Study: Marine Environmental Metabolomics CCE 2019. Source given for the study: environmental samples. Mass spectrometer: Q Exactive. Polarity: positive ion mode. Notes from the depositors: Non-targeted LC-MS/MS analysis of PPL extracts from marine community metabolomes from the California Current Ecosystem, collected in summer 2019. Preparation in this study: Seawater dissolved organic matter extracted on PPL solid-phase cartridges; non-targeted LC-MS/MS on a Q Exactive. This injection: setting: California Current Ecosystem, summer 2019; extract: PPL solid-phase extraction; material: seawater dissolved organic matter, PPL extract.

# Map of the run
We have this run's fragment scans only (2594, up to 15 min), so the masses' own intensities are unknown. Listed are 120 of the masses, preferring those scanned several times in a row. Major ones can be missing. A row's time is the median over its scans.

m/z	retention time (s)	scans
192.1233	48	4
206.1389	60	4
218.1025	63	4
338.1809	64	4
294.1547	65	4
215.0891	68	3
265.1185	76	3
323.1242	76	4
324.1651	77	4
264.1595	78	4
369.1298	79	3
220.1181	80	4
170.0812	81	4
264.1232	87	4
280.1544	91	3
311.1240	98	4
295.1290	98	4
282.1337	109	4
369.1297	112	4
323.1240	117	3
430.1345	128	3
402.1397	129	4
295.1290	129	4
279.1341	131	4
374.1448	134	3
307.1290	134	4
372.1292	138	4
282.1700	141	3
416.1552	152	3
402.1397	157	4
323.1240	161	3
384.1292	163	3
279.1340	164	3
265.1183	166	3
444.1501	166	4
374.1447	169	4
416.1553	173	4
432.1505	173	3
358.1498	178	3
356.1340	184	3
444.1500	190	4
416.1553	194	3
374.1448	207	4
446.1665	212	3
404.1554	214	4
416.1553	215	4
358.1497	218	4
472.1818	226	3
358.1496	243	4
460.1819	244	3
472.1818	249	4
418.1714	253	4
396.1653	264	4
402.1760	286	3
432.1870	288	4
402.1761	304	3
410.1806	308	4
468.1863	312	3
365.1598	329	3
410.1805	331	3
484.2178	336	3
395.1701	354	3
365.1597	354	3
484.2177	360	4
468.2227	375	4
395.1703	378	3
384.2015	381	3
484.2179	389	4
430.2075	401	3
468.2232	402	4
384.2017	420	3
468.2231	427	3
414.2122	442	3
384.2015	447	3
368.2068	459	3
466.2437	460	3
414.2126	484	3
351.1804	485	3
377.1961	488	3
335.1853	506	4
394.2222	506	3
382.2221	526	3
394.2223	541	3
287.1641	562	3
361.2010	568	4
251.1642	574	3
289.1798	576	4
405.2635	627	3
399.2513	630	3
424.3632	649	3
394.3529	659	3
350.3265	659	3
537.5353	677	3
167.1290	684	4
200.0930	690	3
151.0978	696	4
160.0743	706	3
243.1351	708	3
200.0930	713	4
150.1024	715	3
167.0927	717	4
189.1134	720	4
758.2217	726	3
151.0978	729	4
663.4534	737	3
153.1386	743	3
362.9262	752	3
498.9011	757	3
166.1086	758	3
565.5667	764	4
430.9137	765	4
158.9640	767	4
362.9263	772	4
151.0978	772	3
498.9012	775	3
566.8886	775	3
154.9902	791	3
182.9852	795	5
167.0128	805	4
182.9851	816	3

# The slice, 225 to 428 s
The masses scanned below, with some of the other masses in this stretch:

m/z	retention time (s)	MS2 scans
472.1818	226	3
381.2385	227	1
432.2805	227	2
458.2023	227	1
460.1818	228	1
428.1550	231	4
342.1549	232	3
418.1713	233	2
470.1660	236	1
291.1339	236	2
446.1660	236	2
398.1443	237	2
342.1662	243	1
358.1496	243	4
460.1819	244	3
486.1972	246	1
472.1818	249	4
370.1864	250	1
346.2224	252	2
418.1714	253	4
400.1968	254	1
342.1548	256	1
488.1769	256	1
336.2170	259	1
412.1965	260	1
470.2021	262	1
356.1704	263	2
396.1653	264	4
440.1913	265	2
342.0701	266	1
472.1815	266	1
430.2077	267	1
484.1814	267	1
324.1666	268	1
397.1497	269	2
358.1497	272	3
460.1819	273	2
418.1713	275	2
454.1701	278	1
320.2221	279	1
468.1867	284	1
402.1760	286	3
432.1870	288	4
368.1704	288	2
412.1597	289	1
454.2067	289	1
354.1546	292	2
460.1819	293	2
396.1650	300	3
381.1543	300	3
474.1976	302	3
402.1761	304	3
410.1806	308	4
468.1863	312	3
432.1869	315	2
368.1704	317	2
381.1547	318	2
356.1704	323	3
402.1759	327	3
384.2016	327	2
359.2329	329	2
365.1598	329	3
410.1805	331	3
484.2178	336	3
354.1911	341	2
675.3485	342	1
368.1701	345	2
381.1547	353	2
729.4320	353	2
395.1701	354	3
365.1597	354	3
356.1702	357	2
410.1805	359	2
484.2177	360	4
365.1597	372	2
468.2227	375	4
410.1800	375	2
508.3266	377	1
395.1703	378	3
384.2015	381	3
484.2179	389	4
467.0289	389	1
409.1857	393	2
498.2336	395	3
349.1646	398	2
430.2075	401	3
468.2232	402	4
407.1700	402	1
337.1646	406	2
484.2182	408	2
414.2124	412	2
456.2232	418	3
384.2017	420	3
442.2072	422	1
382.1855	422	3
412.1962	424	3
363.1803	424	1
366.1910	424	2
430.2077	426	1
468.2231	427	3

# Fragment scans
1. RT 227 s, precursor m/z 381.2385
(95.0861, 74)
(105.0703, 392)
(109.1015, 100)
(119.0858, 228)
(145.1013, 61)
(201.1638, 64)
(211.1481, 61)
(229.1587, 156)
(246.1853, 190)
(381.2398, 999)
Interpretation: Ion formula probably C20H33N2O5+. Another ion of the same compound would help confirm this.
Peak formulas, by exact mass:
  381.2398: C20H33N2O5+ (precursor)
  246.1853: C16H24NO+
  229.1587: C16H21O+
  201.1638: C15H21+
  145.1013: C11H13+
  119.0858: C9H11+
  109.1015: C8H13+
  105.0703: C8H9+
  95.0861: C7H11+

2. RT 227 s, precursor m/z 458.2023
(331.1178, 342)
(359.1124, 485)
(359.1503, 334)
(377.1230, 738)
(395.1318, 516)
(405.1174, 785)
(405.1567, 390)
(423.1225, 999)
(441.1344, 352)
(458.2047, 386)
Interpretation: Likely formula C21H28O10 ([M+NH4]+, ion C21H32NO10+).

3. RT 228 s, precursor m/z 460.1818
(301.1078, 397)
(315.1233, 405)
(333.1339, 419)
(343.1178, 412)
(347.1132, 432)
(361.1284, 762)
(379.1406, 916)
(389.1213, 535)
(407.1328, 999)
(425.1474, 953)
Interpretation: Likely formula C20H26O11 ([M+NH4]+, ion C20H30NO11+).
Peak formulas, by exact mass:
  379.1406: C19H23O8+
  361.1284: C19H21O7+
  347.1132: C18H19O7+
  343.1178: C19H19O6+
  333.1339: C18H21O6+
  315.1233: C18H19O5+
  301.1078: C17H17O5+

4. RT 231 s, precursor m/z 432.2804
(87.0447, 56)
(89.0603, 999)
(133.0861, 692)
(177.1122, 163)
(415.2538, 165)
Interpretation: [M+NH4]+ of C18H38O10, probably Nonaethylene glycol, OCCOCCOCCOCCOCCOCCOCCOCCOCCO.
Peak formulas, by exact mass:
  415.2538: C18H39O10+ (loss of NH3)
  177.1122: C8H17O4+ from *CCOCCOCCOCCO
  133.0861: C6H13O3+ from *CCOCCOCCO
  89.0603: C4H9O2+ from *CCOCCO
  87.0447: C4H7O2+
Candidates for C18H38O10 [M+NH4]+, with the chance of each:
  Nonaethylene glycol, OCCOCCOCCOCCOCCOCCOCCOCCOCCO (88%)
  none of these (12%)

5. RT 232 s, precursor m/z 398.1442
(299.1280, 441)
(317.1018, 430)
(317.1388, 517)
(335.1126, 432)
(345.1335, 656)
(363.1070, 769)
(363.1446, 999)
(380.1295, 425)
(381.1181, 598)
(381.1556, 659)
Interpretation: The ion is C18H24NO9+.
Peak formulas, by exact mass:
  381.1181: C18H21O9+ (loss of NH3)
  335.1126: C17H19O7+ (loss of CH5NO2)
  317.1018: C17H17O6+

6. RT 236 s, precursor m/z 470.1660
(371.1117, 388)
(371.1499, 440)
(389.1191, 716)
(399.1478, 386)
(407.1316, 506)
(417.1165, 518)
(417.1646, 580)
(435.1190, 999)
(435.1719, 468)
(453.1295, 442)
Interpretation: Ion formula probably C21H28NO11+.

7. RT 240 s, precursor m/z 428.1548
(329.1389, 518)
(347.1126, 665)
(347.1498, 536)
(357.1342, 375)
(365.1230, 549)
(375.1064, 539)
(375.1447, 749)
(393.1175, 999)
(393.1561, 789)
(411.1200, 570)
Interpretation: Likely formula C19H22O10 ([M+NH4]+, ion C19H26NO10+).

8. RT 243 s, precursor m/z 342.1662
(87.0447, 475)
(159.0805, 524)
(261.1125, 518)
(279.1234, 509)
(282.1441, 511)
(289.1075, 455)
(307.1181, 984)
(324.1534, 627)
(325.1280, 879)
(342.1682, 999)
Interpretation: Ion formula probably C15H24N3O6+. This scan alone may not settle the call.

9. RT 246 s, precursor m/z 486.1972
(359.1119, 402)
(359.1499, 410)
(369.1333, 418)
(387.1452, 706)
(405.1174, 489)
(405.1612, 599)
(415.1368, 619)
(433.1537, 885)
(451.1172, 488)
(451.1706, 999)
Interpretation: Likely formula C22H28O11 ([M+NH4]+, ion C22H32NO11+).

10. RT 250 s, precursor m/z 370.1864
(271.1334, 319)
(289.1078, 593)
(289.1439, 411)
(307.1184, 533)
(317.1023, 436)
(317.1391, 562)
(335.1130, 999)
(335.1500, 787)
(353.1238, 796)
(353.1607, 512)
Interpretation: Likely formula C18H24O7 ([M+NH4]+, ion C18H28NO7+).
Peak formulas, by exact mass:
  353.1607: C18H25O7+ (loss of NH3)
  335.1500: C18H23O6+ (loss of H2O + NH3)
  317.1391: C18H21O5+ (loss of 2 H2O + NH3)
  307.1184: C16H19O6+
  289.1439: C17H21O4+
  289.1078: C16H17O5+
  271.1334: C17H19O3+

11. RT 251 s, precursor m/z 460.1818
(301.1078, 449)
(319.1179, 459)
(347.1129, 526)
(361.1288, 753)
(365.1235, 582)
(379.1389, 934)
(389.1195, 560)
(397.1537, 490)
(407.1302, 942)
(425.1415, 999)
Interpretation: The ion is C20H30NO11+.
Peak formulas, by exact mass:
  379.1389: C19H23O8+
  365.1235: C18H21O8+
  361.1288: C19H21O7+
  347.1129: C18H19O7+
  319.1179: C17H19O6+
  301.1078: C17H17O5+

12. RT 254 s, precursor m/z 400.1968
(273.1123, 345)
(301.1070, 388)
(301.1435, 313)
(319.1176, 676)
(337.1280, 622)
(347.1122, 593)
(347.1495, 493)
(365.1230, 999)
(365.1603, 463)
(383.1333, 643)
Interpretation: Likely formula C19H26O8 ([M+NH4]+, ion C19H30NO8+).
Peak formulas, by exact mass:
  365.1603: C19H25O7+ (loss of H2O + NH3)
  347.1495: C19H23O6+ (loss of 2 H2O + NH3)
  337.1280: C17H21O7+
  319.1176: C17H19O6+
  301.1435: C18H21O4+
  301.1070: C17H17O5+
  273.1123: C16H17O4+

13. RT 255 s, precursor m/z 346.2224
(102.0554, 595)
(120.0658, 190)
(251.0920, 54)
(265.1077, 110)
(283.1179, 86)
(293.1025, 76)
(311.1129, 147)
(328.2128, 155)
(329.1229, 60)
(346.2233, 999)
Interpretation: Likely formula C17H31NO6 ([M+H]+, ion C17H32NO6+).
Peak formulas, by exact mass:
  346.2233: C17H32NO6+ (precursor)
  328.2128: C17H30NO5+ (loss of H2O)
  120.0658: C4H10NO3+
  102.0554: C4H8NO2+
Candidates for C17H31NO6 [M+H]+, with the chance of each:
  CC(O)C(NC(=O)CCCCCCCCCCCC(=O)O)C(=O)O (18%)
  none of these (82%)

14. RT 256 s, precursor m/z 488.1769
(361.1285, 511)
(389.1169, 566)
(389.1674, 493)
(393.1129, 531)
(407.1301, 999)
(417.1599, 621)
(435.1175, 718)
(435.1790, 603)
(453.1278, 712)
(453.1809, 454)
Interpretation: The ion is C21H30NO12+. This scan alone may not settle the call.

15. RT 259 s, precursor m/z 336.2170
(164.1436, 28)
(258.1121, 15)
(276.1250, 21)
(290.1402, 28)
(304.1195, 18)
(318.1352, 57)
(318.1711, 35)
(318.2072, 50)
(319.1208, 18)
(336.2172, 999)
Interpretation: The ion is C19H30NO4+. This scan alone may not settle the call.

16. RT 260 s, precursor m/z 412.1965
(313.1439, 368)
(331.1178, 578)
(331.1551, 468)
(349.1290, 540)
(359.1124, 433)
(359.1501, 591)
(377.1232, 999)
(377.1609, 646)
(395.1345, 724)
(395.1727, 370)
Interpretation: Likely formula C20H26O8 ([M+NH4]+, ion C20H30NO8+).
Peak formulas, by exact mass:
  377.1609: C20H25O7+ (loss of H2O + NH3)
  359.1501: C20H23O6+ (loss of 2 H2O + NH3)
  349.1290: C18H21O7+
  331.1551: C19H23O5+
  331.1178: C18H19O6+
  313.1439: C19H21O4+

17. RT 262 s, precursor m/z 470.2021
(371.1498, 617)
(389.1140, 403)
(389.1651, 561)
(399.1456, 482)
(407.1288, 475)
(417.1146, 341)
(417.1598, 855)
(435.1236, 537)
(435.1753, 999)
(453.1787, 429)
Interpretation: Likely formula C22H28O10 ([M+NH4]+, ion C22H32NO10+).

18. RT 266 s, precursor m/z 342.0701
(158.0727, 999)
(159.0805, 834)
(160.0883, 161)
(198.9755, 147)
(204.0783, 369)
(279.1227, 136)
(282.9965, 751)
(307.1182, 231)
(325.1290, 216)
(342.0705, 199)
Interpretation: Ion formula probably C15H21BrNO3+.
Peak formulas, by exact mass:
  342.0705: C15H21BrNO3+ (precursor)
  282.9965: C12H12BrO3+ (loss of C3H9N)
  204.0783: C12H12O3+•
  198.9755: C8H8BrO+
  160.0883: C11H12O+•
  159.0805: C11H11O+
  158.0727: C11H10O+•

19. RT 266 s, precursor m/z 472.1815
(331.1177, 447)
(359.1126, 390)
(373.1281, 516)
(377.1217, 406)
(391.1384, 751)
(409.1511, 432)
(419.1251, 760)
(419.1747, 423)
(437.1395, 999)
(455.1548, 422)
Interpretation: The ion is C21H30NO11+.
Peak formulas, by exact mass:
  455.1548: C21H27O11+ (loss of NH3)
  409.1511: C20H25O9+ (loss of CH5NO2)
  391.1384: C20H23O8+
  373.1281: C20H21O7+
  359.1126: C19H19O7+
  331.1177: C18H19O6+

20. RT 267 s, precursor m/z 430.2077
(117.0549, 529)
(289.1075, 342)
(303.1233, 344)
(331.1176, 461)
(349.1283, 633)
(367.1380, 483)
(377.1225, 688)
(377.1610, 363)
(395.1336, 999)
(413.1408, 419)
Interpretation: Likely formula C20H28O9 ([M+NH4]+, ion C20H32NO9+).
Peak formulas, by exact mass:
  377.1610: C20H25O7+ (loss of 2 H2O + NH3)
  349.1283: C18H21O7+
  331.1176: C18H19O6+
  303.1233: C17H19O5+
  117.0549: C5H9O3+

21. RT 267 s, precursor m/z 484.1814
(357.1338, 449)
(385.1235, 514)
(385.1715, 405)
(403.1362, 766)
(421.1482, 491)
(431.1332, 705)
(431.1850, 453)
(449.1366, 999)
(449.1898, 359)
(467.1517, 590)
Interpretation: The ion is C22H30NO11+.

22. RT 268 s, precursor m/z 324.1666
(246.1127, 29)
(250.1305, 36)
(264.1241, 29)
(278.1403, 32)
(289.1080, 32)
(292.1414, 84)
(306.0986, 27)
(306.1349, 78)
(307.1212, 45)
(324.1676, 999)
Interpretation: Losses from the precursor: CH4O to 292.1414. No confident formula. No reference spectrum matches.

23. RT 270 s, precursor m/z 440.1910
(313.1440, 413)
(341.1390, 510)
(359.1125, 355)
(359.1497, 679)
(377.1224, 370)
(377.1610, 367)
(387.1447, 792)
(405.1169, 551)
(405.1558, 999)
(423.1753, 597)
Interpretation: Losses from the precursor: H2O + NH3 to 405.1558. Ranked ion formulas (unconfirmed): C21H30NO9+, score 0.23. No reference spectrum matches.

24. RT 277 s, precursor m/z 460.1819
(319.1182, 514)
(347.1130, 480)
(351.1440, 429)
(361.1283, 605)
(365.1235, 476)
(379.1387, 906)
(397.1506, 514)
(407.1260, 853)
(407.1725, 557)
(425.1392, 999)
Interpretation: Likely formula C20H26O11 ([M+NH4]+, ion C20H30NO11+).
Peak formulas, by exact mass:
  397.1506: C19H25O9+ (loss of CH5NO2)
  379.1387: C19H23O8+
  365.1235: C18H21O8+
  361.1283: C19H21O7+
  351.1440: C18H23O7+
  347.1130: C18H19O7+
  319.1182: C17H19O6+

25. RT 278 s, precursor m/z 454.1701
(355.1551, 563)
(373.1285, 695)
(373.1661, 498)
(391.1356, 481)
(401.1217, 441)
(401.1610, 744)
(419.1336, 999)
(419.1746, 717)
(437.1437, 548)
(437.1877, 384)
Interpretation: Ion formula probably C21H28NO10+.
Peak formulas, by exact mass:
  437.1437: C21H25O10+ (loss of NH3)
  419.1336: C21H23O9+ (loss of H2O + NH3)
  373.1285: C20H21O7+

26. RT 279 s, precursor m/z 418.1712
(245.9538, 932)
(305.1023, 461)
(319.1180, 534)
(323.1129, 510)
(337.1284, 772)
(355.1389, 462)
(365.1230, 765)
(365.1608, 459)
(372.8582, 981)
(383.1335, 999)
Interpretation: Likely formula C18H24O10 ([M+NH4]+, ion C18H28NO10+).
Peak formulas, by exact mass:
  383.1335: C18H23O9+ (loss of H2O + NH3)
  365.1230: C18H21O8+ (loss of 2 H2O + NH3)
  355.1389: C17H23O8+ (loss of CH5NO2)
  337.1284: C17H21O7+
  323.1129: C16H19O7+
  319.1180: C17H19O6+
  305.1023: C16H17O6+

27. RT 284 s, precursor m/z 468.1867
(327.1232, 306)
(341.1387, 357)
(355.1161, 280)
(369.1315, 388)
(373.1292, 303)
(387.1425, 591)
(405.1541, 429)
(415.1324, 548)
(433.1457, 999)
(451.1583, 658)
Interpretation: Likely formula C22H26O10 ([M+NH4]+, ion C22H30NO10+).

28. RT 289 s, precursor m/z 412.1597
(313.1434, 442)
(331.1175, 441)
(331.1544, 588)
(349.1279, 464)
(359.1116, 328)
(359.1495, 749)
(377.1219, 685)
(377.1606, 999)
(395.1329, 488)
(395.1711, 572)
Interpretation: Likely formula C19H22O9 ([M+NH4]+, ion C19H26NO9+).
Peak formulas, by exact mass:
  349.1279: C18H21O7+ (loss of CH5NO2)
  331.1175: C18H19O6+

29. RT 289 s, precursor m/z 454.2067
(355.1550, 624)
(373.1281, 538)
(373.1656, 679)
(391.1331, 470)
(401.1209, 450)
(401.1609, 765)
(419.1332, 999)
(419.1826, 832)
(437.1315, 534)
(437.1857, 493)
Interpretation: The ion is C22H32NO9+.
Peak formulas, by exact mass:
  401.1609: C22H25O7+ (loss of 2 H2O + NH3)
  373.1656: C21H25O6+
  373.1281: C20H21O7+
  355.1550: C21H23O5+

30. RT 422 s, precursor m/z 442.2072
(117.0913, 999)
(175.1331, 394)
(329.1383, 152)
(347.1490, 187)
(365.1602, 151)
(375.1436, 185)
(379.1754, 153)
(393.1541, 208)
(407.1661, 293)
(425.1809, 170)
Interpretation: Likely formula C21H28O9 ([M+NH4]+, ion C21H32NO9+).
Peak formulas, by exact mass:
  425.1809: C21H29O9+ (loss of NH3)
  393.1541: C20H25O8+
  379.1754: C20H27O7+ (loss of CH5NO2)
  375.1436: C20H23O7+
  365.1602: C19H25O7+ (loss of C2H7NO2)
  347.1490: C19H23O6+
  329.1383: C19H21O5+
  175.1331: C9H19O3+
  117.0913: C6H13O2+

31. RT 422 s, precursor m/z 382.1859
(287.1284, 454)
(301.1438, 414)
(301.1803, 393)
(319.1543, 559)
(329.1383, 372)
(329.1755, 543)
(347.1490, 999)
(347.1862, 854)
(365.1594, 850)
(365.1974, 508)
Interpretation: The ion is C19H28NO7+.
Peak formulas, by exact mass:
  365.1594: C19H25O7+ (loss of NH3)
  347.1490: C19H23O6+ (loss of H2O + NH3)
  329.1383: C19H21O5+ (loss of 2 H2O + NH3)
  319.1543: C18H23O5+ (loss of CH5NO2)
  301.1438: C18H21O4+
  287.1284: C17H19O4+

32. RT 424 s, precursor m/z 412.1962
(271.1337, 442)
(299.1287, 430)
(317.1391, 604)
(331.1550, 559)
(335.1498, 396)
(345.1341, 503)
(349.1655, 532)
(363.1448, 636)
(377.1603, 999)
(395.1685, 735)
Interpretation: Likely formula C20H26O8 ([M+NH4]+, ion C20H30NO8+).
Peak formulas, by exact mass:
  377.1603: C20H25O7+ (loss of H2O + NH3)
  363.1448: C19H23O7+
  349.1655: C19H25O6+ (loss of CH5NO2)
  345.1341: C19H21O6+
  335.1498: C18H23O6+ (loss of C2H7NO2)
  331.1550: C19H23O5+
  317.1391: C18H21O5+
  299.1287: C18H19O4+
  271.1337: C17H19O3+

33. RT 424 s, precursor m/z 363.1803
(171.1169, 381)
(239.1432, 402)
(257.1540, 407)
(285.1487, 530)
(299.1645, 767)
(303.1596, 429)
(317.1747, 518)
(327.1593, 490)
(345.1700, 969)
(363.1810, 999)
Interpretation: The ion is C20H27O6+.
Peak formulas, by exact mass:
  363.1810: C20H27O6+ (precursor)
  345.1700: C20H25O5+ (loss of H2O)
  327.1593: C20H23O4+ (loss of 2 H2O)
  317.1747: C19H25O4+ (loss of CH2O2)
  303.1596: C18H23O4+ (loss of C2H4O2)
  299.1645: C19H23O3+ (loss of CH2O2 + H2O)
  285.1487: C18H21O3+ (loss of C2H6O3)
  257.1540: C17H21O2+
  239.1432: C17H19O+
  171.1169: C13H15+

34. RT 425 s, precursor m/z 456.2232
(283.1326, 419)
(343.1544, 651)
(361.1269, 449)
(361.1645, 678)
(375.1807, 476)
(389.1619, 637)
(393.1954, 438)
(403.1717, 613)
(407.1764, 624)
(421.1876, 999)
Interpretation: Likely formula C22H30O9 ([M+NH4]+, ion C22H34NO9+).
Peak formulas, by exact mass:
  421.1876: C22H29O8+ (loss of H2O + NH3)
  389.1619: C21H25O7+
  375.1807: C21H27O6+
  361.1645: C20H25O6+
  343.1544: C20H23O5+

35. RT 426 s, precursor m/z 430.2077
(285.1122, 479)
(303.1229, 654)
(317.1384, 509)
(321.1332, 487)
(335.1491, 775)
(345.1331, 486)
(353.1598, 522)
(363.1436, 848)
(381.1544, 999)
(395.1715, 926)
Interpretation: The ion is C20H32NO9+.
Peak formulas, by exact mass:
  395.1715: C20H27O8+ (loss of H2O + NH3)
  381.1544: C19H25O8+
  363.1436: C19H23O7+
  353.1598: C18H25O7+ (loss of C2H7NO2)
  345.1331: C19H21O6+
  335.1491: C18H23O6+
  321.1332: C17H21O6+
  317.1384: C18H21O5+
  303.1229: C17H19O5+
  285.1122: C17H17O4+

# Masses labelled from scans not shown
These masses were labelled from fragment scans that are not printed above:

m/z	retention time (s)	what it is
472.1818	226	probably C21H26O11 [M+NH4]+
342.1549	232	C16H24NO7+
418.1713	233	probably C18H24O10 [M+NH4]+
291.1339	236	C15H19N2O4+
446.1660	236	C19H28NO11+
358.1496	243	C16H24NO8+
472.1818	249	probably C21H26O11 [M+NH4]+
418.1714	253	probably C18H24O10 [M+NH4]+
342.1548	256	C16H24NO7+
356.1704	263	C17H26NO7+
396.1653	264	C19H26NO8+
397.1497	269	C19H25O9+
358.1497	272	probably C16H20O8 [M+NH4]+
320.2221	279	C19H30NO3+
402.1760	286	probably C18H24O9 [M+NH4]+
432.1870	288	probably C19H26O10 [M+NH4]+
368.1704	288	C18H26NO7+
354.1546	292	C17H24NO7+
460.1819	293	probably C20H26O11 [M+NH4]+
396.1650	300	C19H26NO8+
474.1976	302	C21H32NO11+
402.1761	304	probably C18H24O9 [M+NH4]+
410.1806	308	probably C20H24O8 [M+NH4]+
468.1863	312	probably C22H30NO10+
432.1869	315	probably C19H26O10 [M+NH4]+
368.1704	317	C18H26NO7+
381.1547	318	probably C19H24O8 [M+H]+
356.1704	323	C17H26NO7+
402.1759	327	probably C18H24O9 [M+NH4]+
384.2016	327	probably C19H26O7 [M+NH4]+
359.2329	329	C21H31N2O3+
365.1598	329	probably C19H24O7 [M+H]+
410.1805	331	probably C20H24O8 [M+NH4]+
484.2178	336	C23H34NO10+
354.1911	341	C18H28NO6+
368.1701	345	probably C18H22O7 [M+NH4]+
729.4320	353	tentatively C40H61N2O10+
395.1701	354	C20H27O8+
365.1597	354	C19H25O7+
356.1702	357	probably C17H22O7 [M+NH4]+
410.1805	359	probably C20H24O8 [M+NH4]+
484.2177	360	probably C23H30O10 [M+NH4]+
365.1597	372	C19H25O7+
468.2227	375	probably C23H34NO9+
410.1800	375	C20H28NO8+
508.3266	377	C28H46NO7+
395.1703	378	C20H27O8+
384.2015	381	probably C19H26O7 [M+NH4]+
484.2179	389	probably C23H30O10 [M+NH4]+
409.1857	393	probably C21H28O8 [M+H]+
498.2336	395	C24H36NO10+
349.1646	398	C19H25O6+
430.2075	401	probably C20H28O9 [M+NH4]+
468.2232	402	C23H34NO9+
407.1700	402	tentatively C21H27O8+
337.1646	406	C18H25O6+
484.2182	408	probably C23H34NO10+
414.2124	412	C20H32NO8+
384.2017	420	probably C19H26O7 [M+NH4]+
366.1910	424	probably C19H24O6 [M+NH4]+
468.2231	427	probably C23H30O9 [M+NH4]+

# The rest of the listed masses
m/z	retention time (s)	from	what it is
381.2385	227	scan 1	tentatively C20H33N2O5+
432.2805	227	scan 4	likely Nonaethylene glycol, C18H38O10 [M+NH4]+, usually a lab contaminant
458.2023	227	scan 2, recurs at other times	probably C21H28O10 [M+NH4]+ (perhaps background, or a peak's tail)
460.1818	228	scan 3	probably C20H26O11 [M+NH4]+
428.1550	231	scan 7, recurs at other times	probably C19H22O10 [M+NH4]+ (perhaps background, or a peak's tail)
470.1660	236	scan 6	tentatively C21H28NO11+
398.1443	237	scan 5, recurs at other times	C18H24NO9+ (perhaps background, or a peak's tail)
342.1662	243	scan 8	tentatively C15H24N3O6+
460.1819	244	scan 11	C20H30NO11+
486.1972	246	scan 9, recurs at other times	probably C22H28O11 [M+NH4]+ (perhaps background, or a peak's tail)
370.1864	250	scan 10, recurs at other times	probably C18H24O7 [M+NH4]+ (perhaps background, or a peak's tail)
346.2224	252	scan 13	probably C17H31NO6 [M+H]+
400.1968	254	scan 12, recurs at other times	probably C19H26O8 [M+NH4]+ (perhaps background, or a peak's tail)
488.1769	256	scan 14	probably C21H30NO12+
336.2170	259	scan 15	probably C19H30NO4+
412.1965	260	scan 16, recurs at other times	probably C20H26O8 [M+NH4]+ (perhaps background, or a peak's tail)
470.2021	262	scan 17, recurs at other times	probably C22H28O10 [M+NH4]+ (perhaps background, or a peak's tail)
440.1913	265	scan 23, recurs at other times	unassigned (perhaps background, or a peak's tail)
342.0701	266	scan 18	tentatively C15H21BrNO3+
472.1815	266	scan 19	C21H30NO11+
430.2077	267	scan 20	probably C20H28O9 [M+NH4]+
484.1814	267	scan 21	probably C22H30NO11+
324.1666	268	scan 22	unassigned
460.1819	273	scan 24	probably C20H26O11 [M+NH4]+
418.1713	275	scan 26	probably C18H24O10 [M+NH4]+
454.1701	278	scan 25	tentatively C21H28NO10+
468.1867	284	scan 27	probably C22H26O10 [M+NH4]+
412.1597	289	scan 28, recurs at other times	probably C19H22O9 [M+NH4]+ (perhaps background, or a peak's tail)
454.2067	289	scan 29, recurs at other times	C22H32NO9+ (perhaps background, or a peak's tail)
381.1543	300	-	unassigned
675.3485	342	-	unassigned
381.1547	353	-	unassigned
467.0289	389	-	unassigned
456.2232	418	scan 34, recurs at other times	probably C22H30O9 [M+NH4]+ (perhaps background, or a peak's tail)
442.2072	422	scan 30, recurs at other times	probably C21H28O9 [M+NH4]+ (perhaps background, or a peak's tail)
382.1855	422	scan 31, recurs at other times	C19H28NO7+ (perhaps background, or a peak's tail)
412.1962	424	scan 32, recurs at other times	probably C20H26O8 [M+NH4]+ (perhaps background, or a peak's tail)
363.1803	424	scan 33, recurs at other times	C20H27O6+ (perhaps background, or a peak's tail)
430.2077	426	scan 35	C20H32NO9+